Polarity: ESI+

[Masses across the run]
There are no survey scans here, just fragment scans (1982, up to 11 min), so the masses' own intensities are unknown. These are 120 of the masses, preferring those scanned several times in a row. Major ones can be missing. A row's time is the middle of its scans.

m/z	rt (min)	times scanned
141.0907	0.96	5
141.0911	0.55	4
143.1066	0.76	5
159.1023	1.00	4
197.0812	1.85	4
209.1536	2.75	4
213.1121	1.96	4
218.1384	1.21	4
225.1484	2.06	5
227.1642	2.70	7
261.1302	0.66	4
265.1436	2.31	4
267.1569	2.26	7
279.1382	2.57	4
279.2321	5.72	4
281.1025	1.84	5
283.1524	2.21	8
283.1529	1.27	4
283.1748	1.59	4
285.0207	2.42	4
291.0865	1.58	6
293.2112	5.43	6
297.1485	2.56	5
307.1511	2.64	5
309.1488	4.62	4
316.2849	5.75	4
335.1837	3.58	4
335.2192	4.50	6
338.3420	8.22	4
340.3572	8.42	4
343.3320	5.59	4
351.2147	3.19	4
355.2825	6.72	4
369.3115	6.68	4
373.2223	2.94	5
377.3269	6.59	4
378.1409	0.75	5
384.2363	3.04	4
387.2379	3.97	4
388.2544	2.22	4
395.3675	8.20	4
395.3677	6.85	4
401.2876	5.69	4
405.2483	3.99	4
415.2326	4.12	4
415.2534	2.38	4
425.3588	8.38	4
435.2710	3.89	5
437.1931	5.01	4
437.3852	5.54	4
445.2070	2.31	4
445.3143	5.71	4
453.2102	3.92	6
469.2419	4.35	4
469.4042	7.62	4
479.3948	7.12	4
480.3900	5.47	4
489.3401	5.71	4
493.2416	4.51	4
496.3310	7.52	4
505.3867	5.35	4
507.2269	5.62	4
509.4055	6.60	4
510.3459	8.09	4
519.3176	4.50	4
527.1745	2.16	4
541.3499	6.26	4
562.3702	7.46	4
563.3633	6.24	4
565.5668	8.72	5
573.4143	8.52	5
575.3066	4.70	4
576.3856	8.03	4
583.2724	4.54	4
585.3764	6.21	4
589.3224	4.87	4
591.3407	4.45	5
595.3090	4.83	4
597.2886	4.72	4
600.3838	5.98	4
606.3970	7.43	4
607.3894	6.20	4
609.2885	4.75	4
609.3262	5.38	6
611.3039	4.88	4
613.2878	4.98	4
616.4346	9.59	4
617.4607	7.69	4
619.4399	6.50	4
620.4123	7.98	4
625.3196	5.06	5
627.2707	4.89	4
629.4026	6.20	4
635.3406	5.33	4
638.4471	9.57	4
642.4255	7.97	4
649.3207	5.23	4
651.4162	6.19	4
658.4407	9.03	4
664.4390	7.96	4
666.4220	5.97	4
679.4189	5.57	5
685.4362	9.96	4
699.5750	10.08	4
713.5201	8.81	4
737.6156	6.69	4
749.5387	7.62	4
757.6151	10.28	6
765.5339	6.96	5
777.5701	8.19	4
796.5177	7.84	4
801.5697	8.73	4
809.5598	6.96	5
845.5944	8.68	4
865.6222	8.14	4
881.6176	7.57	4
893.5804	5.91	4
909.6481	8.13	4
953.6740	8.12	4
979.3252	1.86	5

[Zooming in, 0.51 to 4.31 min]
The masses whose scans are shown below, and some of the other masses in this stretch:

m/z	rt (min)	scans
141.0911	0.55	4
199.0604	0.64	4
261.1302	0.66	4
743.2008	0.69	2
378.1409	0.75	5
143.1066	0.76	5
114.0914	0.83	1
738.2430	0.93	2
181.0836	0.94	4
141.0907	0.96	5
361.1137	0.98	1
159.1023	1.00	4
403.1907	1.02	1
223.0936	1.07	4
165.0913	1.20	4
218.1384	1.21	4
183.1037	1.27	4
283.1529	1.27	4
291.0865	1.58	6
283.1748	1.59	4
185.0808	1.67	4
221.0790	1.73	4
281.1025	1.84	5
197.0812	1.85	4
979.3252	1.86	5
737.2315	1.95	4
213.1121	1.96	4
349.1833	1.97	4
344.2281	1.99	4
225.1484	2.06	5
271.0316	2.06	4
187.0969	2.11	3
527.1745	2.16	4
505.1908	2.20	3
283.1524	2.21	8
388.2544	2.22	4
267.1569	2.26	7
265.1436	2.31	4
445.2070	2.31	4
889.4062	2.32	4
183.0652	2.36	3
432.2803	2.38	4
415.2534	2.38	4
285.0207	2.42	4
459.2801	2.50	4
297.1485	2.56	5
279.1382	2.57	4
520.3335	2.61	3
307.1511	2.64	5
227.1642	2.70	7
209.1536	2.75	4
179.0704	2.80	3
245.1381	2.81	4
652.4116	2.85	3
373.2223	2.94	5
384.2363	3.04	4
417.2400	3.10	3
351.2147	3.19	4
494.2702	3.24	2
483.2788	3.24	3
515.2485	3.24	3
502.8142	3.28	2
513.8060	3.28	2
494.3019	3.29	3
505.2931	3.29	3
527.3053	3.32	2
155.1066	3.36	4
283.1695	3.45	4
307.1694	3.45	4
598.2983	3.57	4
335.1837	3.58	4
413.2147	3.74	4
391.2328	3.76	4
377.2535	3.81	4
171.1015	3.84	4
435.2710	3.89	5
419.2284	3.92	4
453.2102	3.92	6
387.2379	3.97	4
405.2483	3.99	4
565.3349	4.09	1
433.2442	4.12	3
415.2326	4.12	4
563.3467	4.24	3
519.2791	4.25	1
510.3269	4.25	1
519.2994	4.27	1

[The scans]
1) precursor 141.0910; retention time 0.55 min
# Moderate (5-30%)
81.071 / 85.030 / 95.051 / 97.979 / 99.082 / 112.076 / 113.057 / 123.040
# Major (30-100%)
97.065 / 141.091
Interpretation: Ion formula C8H13O2+; adduct and structure open. A better scan would help confirm this.
Annotated peaks: 141.091: C8H13O2+ (precursor) | 97.065: C6H9O+ (C2H4O lost) | 81.071: C6H9+ (C2H4O2 lost)

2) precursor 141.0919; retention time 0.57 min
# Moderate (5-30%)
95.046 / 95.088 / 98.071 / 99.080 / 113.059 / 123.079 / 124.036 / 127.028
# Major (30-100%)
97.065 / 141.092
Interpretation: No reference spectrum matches. No confident formula. Mass differences fit C2H4 to 113.059. Fragments with one fitting formula: 113.059 C6H9O2+, 97.065 C6H9O+.

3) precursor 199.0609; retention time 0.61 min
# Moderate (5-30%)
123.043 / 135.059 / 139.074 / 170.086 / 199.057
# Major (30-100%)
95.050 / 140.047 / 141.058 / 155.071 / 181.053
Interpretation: Ion formula C9H11O5+; adduct and structure open. A better scan would help confirm this.

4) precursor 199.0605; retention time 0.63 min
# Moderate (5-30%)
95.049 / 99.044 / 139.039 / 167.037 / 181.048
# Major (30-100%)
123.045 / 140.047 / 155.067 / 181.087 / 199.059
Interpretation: [M+H]+ of C9H10O5; best candidate, uncertain: Syringic acid, COc1cc(C(=O)O)cc(OC)c1O.
Annotated peaks: 199.059: C9H11O5+ (precursor) | 140.047: C7H8O3+• | 139.039: C7H7O3+ (C2H4O2 lost) | 123.045: C7H7O2+ (C2H4O3 lost) | 99.044: C5H7O2+ | 95.049: C6H7O+
Ranked candidates for C9H10O5 [M+H]+: Syringic acid, COc1cc(C(=O)O)cc(OC)c1O (0.58) | 3-Hydroxy-4,5-dimethoxybenzoic acid, COc1cc(C(=O)O)cc(O)c1OC (0.25) | none of these (0.17)

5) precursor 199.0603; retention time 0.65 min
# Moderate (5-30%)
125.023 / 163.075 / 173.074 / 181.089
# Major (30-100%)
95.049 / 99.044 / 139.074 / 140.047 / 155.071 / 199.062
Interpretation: Tentatively Syringic acid, COc1cc(C(=O)O)cc(OC)c1O or a related isomer (C9H10O5, [M+H]+).
Annotated peaks: 199.062: C9H11O5+ (precursor) | 155.071: C8H11O3+ (CO2 lost) | 140.047: C7H8O3+• | 125.023: C6H5O3+ (C3H6O2 lost) | 99.044: C5H7O2+ | 95.049: C6H7O+
Ranked candidates for C9H10O5 [M+H]+: Syringic acid, COc1cc(C(=O)O)cc(OC)c1O (0.35) | 3-Hydroxy-4,5-dimethoxybenzoic acid, COc1cc(C(=O)O)cc(O)c1OC (0.16) | none of these (0.49)

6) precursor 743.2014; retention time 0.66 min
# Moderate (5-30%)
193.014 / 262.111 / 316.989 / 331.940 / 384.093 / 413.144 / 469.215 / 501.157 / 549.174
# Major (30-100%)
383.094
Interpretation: Ion formula C30H40NaO20+; adduct and structure open. A better scan would help confirm this.
Annotated peaks: 413.144: C19H25O10+ | 383.094: C15H20NaO10+

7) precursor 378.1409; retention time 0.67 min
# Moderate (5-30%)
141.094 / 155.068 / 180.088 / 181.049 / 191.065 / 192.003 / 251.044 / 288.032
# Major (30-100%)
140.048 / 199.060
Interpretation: Tentative composition C19H21N3NaO4+. A better scan would help confirm this.
Annotated peaks: 199.060: C10H10NNaO2+• | 181.049: C9H9O4+ | 180.088: C9H12N2O2+• | 155.068: C6H12NaO3+ | 140.048: C8H7NNa+

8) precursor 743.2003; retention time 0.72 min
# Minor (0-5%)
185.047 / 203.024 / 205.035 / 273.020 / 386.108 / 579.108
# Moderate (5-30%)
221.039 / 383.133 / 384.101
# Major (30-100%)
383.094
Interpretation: Ion formula C30H40NaO20+; adduct and structure open.
Annotated peaks: 384.101: C15H21NaO10+• | 383.133: C18H23O9+ | 383.094: C15H20NaO10+

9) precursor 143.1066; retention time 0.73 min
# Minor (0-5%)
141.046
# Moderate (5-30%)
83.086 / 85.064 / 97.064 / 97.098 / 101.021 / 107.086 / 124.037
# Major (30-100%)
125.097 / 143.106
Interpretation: Ion C8H15O2+, likely [M+H]+ of C8H14O2; structure open. A better scan would help confirm this.
Annotated peaks: 143.106: C8H15O2+ (precursor) | 125.097: C8H13O+ (H2O lost) | 107.086: C8H11+ (2 H2O lost) | 97.064: C6H9O+ (C2H6O lost) | 85.064: C5H9O+ (C3H6O lost) | 83.086: C6H11+ (C2H4O2 lost)
Ranked candidates for C8H14O2 [M+H]+: CCCC1CCCC(=O)O1 (0.22) | gamma-Octanolactone, CCCCC1CCC(=O)O1 (0.10) | 3,4-diethyloxolan-2-one, CCC1COC(=O)C1CC (0.03) | none of these (0.65)

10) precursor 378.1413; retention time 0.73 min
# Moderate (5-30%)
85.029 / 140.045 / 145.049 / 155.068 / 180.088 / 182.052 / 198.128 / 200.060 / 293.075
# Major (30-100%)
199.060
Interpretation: Tentative composition C19H21N3NaO4+. A better scan would help confirm this.
Annotated peaks: 293.075: C14H12N3NaO3+• | 199.060: C10H10NNaO2+• | 198.128: C14H16N+ | 182.052: C5H9N3NaO3+ | 155.068: C6H12NaO3+ | 145.049: C6H9O4+ | 140.045: C5H6N3O2+ | 85.029: C4H5O2+

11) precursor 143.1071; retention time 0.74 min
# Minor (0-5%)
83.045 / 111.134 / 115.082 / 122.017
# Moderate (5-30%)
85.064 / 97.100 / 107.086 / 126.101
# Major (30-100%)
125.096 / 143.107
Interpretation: Ion C8H15O2+, likely [M+H]+ of C8H14O2; structure open. A better scan would help confirm this.
Annotated peaks: 143.107: C8H15O2+ (precursor) | 125.096: C8H13O+ (H2O lost) | 107.086: C8H11+ (2 H2O lost) | 97.100: C7H13+ (CH2O2 lost) | 85.064: C5H9O+ (C3H6O lost)
Ranked candidates for C8H14O2 [M+H]+: gamma-Octanolactone, CCCCC1CCC(=O)O1 (0.11) | 4,6-dimethyloxepan-2-one, CC1COC(=O)CC(C)C1 (0.04) | 2,2,5,5-tetramethyloxolan-3-one, CC1(C)CC(=O)C(C)(C)O1 (0.03) | 4-hydroxy-6-methylhept-3-en-2-one, CC(=O)C=C(O)CC(C)C (0.03) | none of these (0.79)

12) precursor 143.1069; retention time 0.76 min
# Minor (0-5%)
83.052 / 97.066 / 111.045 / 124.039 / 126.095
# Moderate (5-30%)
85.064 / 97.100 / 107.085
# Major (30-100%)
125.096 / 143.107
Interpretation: Ion C8H15O2+, likely [M+H]+ of C8H14O2; structure open.
Annotated peaks: 143.107: C8H15O2+ (precursor) | 125.096: C8H13O+ (H2O lost) | 107.085: C8H11+ (2 H2O lost) | 97.100: C7H13+ (CH2O2 lost) | 97.066: C6H9O+ (C2H6O lost) | 85.064: C5H9O+ (C3H6O lost)

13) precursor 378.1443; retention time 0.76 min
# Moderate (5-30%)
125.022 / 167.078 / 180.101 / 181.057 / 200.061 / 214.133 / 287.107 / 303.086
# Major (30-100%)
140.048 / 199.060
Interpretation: Tentative composition C19H21N3NaO4+. A better scan would help confirm this.
Annotated peaks: 303.086: C17H14NNaO3+• | 214.133: C13H16N3+ | 199.060: C10H10NNaO2+• | 180.101: C10H14NO2+ | 167.078: C6H12N2NaO2+ | 140.048: C10H6N+ | 125.022: C4H3N3O2+•

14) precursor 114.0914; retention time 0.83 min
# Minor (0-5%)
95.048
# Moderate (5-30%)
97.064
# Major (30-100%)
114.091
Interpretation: Ion formula C6H12NO+; adduct and structure open.
Annotated peaks: 114.091: C6H12NO+ (precursor) | 97.064: C6H9O+ (NH3 lost)

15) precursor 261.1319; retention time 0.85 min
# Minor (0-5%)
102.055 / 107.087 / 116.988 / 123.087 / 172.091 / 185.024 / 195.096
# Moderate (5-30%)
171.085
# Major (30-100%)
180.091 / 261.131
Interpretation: Tentative composition C10H22NaO6+. Another ion of the same compound would help confirm this.

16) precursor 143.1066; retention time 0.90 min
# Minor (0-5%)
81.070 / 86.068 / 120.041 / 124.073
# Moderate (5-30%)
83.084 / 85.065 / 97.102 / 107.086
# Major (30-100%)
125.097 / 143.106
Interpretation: Ion C8H15O2+, likely [M+H]+ of C8H14O2; structure open. A better scan would help confirm this.
Annotated peaks: 143.106: C8H15O2+ (precursor) | 125.097: C8H13O+ (H2O lost) | 107.086: C8H11+ (2 H2O lost) | 97.102: C7H13+ (CH2O2 lost) | 85.065: C5H9O+ (C3H6O lost)
Ranked candidates for C8H14O2 [M+H]+: gamma-Octanolactone, CCCCC1CCC(=O)O1 (0.09) | 3,6-Octanedione, CCC(=O)CCC(=O)CC (0.04) | 6-methylheptane-2,5-dione, CC(=O)CCC(=O)C(C)C (0.03) | 3-methylheptane-2,6-dione, CC(=O)CCC(C)C(C)=O (0.03) | 2,5-Octanedione, CCCC(=O)CCC(C)=O (0.03) | none of these (0.78)

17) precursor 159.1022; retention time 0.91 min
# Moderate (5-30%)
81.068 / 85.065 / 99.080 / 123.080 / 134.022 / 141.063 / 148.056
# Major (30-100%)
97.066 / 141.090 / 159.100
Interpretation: Ion C8H15O3+, likely [M+H]+ of C8H14O3; structure open. A better scan would help confirm this.
Annotated peaks: 159.100: C8H15O3+ (precursor) | 141.090: C8H13O2+ (H2O lost) | 123.080: C8H11O+ (2 H2O lost) | 99.080: C6H11O+ (C2H4O2 lost) | 97.066: C6H9O+ (C2H6O2 lost) | 85.065: C5H9O+ (C3H6O2 lost)

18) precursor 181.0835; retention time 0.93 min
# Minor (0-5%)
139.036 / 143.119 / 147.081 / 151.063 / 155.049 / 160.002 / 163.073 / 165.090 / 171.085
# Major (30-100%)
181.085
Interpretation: Elutes with scan 17, and the two masses fit one molecule, C8H14O3, as [M+H]+ there and [M+Na]+ here. The ion is then C8H14NaO3+.

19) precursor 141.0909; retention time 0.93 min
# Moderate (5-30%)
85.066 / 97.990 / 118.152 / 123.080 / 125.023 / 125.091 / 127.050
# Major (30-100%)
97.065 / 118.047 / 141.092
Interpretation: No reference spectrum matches. No confident formula. Mass differences fit H2O to 123.080. Fragments with one fitting formula: 97.065 C6H9O+.

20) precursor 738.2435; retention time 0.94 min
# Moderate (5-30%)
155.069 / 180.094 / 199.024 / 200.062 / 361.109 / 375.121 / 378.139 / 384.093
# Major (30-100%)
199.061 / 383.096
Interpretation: Tentative composition C30H44NO20+. Another ion of the same compound would help confirm this.
Annotated peaks: 384.093: C16H18NO10+ | 383.096: C17H19O10+ | 378.139: C15H24NO10+ | 375.121: C23H19O5+ | 199.024: C8H7O6+

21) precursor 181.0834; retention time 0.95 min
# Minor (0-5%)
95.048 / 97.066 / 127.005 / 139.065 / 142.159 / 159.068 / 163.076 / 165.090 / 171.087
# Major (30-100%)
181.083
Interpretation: Comes out with scan 17, and together they fit one molecule, C8H14O3, as [M+H]+ there and [M+Na]+ here. So this ion is probably C8H14NaO3+.

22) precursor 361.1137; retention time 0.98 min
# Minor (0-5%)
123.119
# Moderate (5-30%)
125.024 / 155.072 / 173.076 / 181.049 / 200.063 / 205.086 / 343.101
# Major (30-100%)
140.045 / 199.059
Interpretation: Tentative composition C15H21O10+. Another ion of the same compound would help confirm this.
Annotated peaks: 343.101: C15H19O9+ (H2O lost) | 205.086: C12H13O3+ | 199.059: C9H11O5+ | 181.049: C9H9O4+ | 125.024: C6H5O3+

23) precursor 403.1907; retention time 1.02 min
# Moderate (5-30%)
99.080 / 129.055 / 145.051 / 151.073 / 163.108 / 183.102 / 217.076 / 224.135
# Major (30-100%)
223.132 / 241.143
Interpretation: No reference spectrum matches. No confident formula. Fragments with one fitting formula: 163.108 C6H15N2O3+, 99.080 C6H11O+.

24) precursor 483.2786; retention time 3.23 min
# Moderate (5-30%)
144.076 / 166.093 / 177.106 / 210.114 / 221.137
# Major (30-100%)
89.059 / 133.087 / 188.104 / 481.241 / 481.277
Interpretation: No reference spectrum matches. No confident formula. Fragments with one fitting formula: 89.059 C4H9O2+. Often a marker: 89.059 (polyethylene glycol unit); isomers are possible.

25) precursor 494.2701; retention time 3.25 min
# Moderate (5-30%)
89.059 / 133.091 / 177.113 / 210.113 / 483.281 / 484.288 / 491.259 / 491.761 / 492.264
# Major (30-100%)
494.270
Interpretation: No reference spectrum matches. No confident formula. Fragments with one fitting formula: 89.059 C4H9O2+. Often a marker: 89.059 (polyethylene glycol unit); isomers are possible.

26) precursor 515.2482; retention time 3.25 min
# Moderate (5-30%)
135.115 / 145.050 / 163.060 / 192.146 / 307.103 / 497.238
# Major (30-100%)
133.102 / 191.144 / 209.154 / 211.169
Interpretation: Ion C25H39O11+, likely [M+H]+ of C25H38O11; structure open.
Annotated peaks: 497.238: C25H37O10+ (H2O lost) | 307.103: C12H19O9+ | 211.169: C13H23O2+ | 209.154: C13H21O2+ | 163.060: C6H11O5+
Ranked candidates for C25H38O11 [M+H]+: CC1=CC(=O)CC(C)(C)C1C=CC(C)OC1OC(CO)C(O)C(OC(=O)CC(C)(O)CC(=O)O)C1O (in silico) (0.09) | CC1=CC(=O)CC(C)(C)C1C=CC(C)OC1OC(COC(=O)CC(C)(O)CC(=O)O)C(O)C(O)C1O (in silico) (0.09) | none of these (0.82)

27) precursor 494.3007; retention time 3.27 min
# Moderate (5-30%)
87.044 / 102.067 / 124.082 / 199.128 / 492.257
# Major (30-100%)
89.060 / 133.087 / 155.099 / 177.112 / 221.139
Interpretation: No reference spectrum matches. No confident formula. Fragments with one fitting formula: 89.060 C4H9O2+, 87.044 C4H7O2+. Often a marker: 89.060 (polyethylene glycol unit); isomers are possible.

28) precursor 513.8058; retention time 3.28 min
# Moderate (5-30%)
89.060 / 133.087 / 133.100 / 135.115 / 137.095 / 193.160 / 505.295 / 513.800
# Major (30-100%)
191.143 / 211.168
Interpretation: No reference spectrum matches. No confident formula. Fragments with one fitting formula: 89.060 C4H9O2+. Often a marker: 89.060 (polyethylene glycol unit); isomers are possible.

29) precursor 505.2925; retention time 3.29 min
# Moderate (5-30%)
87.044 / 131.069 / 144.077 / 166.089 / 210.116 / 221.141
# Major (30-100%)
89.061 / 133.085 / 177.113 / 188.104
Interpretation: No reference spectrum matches. No confident formula. Fragments with one fitting formula: 144.077 C5H10N3O2+, 87.044 C4H7O2+.

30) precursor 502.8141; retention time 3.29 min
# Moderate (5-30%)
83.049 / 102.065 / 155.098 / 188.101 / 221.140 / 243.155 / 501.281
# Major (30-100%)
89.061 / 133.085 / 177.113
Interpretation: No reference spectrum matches. No confident formula. Fragments with one fitting formula: 102.065 C3H8N3O+, 83.049 C5H7O+.

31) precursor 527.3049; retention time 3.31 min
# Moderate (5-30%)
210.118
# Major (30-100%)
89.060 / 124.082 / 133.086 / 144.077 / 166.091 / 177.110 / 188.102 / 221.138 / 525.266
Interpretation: Tentative composition C24H47O12+. A better scan would help confirm this. Much of the strong signal is not assigned to this ion.

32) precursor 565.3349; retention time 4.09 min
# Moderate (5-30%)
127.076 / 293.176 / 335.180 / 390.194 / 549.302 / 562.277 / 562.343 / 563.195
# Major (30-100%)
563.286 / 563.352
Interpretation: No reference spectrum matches. No confident formula.

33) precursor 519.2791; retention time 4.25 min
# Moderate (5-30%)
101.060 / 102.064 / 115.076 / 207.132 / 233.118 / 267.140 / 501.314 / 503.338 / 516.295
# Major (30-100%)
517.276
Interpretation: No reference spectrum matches. No confident formula. Fragments with one fitting formula: 115.076 C6H11O2+, 101.060 C5H9O2+.

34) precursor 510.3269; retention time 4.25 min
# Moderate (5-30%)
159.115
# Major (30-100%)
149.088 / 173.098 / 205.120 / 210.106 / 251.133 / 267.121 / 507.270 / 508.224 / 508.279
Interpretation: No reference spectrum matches. No confident formula.

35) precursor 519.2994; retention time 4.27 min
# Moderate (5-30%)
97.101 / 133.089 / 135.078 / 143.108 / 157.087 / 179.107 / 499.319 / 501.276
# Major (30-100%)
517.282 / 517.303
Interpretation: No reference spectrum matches. No confident formula. Fragments with one fitting formula: 97.101 C7H13+.

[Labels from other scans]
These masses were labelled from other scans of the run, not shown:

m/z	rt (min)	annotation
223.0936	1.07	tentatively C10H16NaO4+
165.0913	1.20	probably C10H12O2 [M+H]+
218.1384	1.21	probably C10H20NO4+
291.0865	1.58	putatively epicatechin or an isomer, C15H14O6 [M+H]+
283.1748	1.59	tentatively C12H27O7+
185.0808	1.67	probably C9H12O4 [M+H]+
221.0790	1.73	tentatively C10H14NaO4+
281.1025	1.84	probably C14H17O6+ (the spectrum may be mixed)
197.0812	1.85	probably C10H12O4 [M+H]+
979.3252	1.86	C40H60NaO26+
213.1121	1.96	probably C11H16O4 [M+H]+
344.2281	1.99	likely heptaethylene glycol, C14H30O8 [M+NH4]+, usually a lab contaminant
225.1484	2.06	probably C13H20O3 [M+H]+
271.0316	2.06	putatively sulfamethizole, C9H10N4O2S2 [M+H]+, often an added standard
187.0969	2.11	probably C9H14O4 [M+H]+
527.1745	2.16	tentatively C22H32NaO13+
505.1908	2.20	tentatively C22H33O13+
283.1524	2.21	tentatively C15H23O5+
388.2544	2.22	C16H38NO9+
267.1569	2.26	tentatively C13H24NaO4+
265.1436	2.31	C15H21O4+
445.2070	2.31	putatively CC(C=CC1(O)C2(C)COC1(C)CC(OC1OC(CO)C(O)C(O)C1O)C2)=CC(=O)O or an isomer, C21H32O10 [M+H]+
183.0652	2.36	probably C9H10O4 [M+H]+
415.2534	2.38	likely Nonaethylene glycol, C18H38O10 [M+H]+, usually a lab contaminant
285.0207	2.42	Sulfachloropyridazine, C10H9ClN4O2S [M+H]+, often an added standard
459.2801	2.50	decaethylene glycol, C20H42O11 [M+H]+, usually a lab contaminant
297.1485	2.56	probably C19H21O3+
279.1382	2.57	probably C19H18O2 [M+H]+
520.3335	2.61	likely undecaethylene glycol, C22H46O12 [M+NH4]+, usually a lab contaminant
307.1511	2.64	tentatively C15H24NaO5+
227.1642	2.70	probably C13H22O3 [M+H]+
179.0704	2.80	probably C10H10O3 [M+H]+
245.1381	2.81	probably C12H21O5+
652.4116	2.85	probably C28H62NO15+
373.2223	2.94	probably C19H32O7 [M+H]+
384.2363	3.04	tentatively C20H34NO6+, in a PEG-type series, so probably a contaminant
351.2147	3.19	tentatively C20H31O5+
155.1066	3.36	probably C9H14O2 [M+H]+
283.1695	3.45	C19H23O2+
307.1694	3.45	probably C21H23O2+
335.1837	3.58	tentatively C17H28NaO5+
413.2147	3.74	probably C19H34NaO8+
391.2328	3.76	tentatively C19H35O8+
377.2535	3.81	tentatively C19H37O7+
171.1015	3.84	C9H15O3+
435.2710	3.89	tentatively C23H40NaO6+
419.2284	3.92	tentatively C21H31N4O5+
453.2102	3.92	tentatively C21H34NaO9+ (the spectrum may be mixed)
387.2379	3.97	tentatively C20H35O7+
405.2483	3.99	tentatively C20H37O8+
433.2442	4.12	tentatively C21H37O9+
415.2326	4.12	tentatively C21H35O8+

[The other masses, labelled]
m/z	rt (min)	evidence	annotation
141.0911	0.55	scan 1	probably C8H13O2+
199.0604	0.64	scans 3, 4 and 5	tentatively Syringic acid, C9H10O5 [M+H]+
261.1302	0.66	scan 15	tentatively C10H22NaO6+
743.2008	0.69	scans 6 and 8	probably C30H40NaO20+
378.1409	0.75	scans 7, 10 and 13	tentatively C19H21N3NaO4+
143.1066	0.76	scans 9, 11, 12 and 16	probably C8H14O2 [M+H]+
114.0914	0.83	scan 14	C6H12NO+
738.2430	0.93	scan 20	tentatively C30H44NO20+
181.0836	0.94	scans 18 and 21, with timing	probably [M+Na]+ of the molecule that gives 159.1023 (C8H14O3)
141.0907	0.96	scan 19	unknown
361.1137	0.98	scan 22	tentatively C15H21O10+
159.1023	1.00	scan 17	probably C8H14O3 [M+H]+
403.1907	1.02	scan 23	unknown
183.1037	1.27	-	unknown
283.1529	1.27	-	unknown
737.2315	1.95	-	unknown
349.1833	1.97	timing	probably [M+Na]+ of the molecule that gives 344.2281 (likely heptaethylene glycol), usually a lab contaminant
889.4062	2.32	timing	probably [2M+H]+ of the molecule that gives 445.2070 (C21H32O10)
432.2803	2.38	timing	probably [M+NH4]+ of the molecule that gives 415.2534 (likely Nonaethylene glycol), usually a lab contaminant
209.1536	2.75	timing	probably [M+H-H2O]+ of the molecule that gives 227.1642 (C13H22O3)
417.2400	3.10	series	probably an ethoxylated polymer, one of a series with steps of C2H4O
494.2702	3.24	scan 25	unknown
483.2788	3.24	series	probably an ethoxylated polymer, one of a series with steps of C2H4O
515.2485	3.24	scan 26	probably C25H38O11 [M+H]+
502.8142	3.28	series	probably an ethoxylated polymer, one of a series with steps of C2H4O
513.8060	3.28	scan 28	unknown
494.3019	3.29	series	probably an ethoxylated polymer, one of a series with steps of C2H4O
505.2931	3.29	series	probably an ethoxylated polymer, one of a series with steps of C2H4O
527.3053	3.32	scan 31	tentatively C24H47O12+ (the spectrum may be mixed), in a PEG-type series, so probably a contaminant
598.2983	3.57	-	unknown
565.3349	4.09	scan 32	unknown
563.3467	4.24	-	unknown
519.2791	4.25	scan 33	unknown
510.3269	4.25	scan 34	unknown
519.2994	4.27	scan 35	unknown

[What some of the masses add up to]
- At 1.00 min, 2 masses probably come from one molecule, C8H14O3: 159.1023 [M+H]+ and 181.0836 [M+Na]+.
- At 1.99 min, 2 masses probably come from one molecule, likely heptaethylene glycol (C14H30O8), usually a lab contaminant: 344.2281 [M+NH4]+ and 349.1833 [M+Na]+.
- At 2.31 min, 2 masses probably come from one molecule, putatively CC(C=CC1(O)C2(C)COC1(C)CC(OC1OC(CO)C(O)C(O)C1O)C2)=CC(=O)O or an isomer (C21H32O10): 445.2070 [M+H]+ and 889.4062 [2M+H]+.
- At 2.38 min, 2 masses probably come from one molecule, likely Nonaethylene glycol (C18H38O10), usually a lab contaminant: 415.2534 [M+H]+ and 432.2803 [M+NH4]+.
- At 2.70 min, 2 masses probably come from one molecule, C13H22O3: 227.1642 [M+H]+ and 209.1536 [M+H-H2O]+.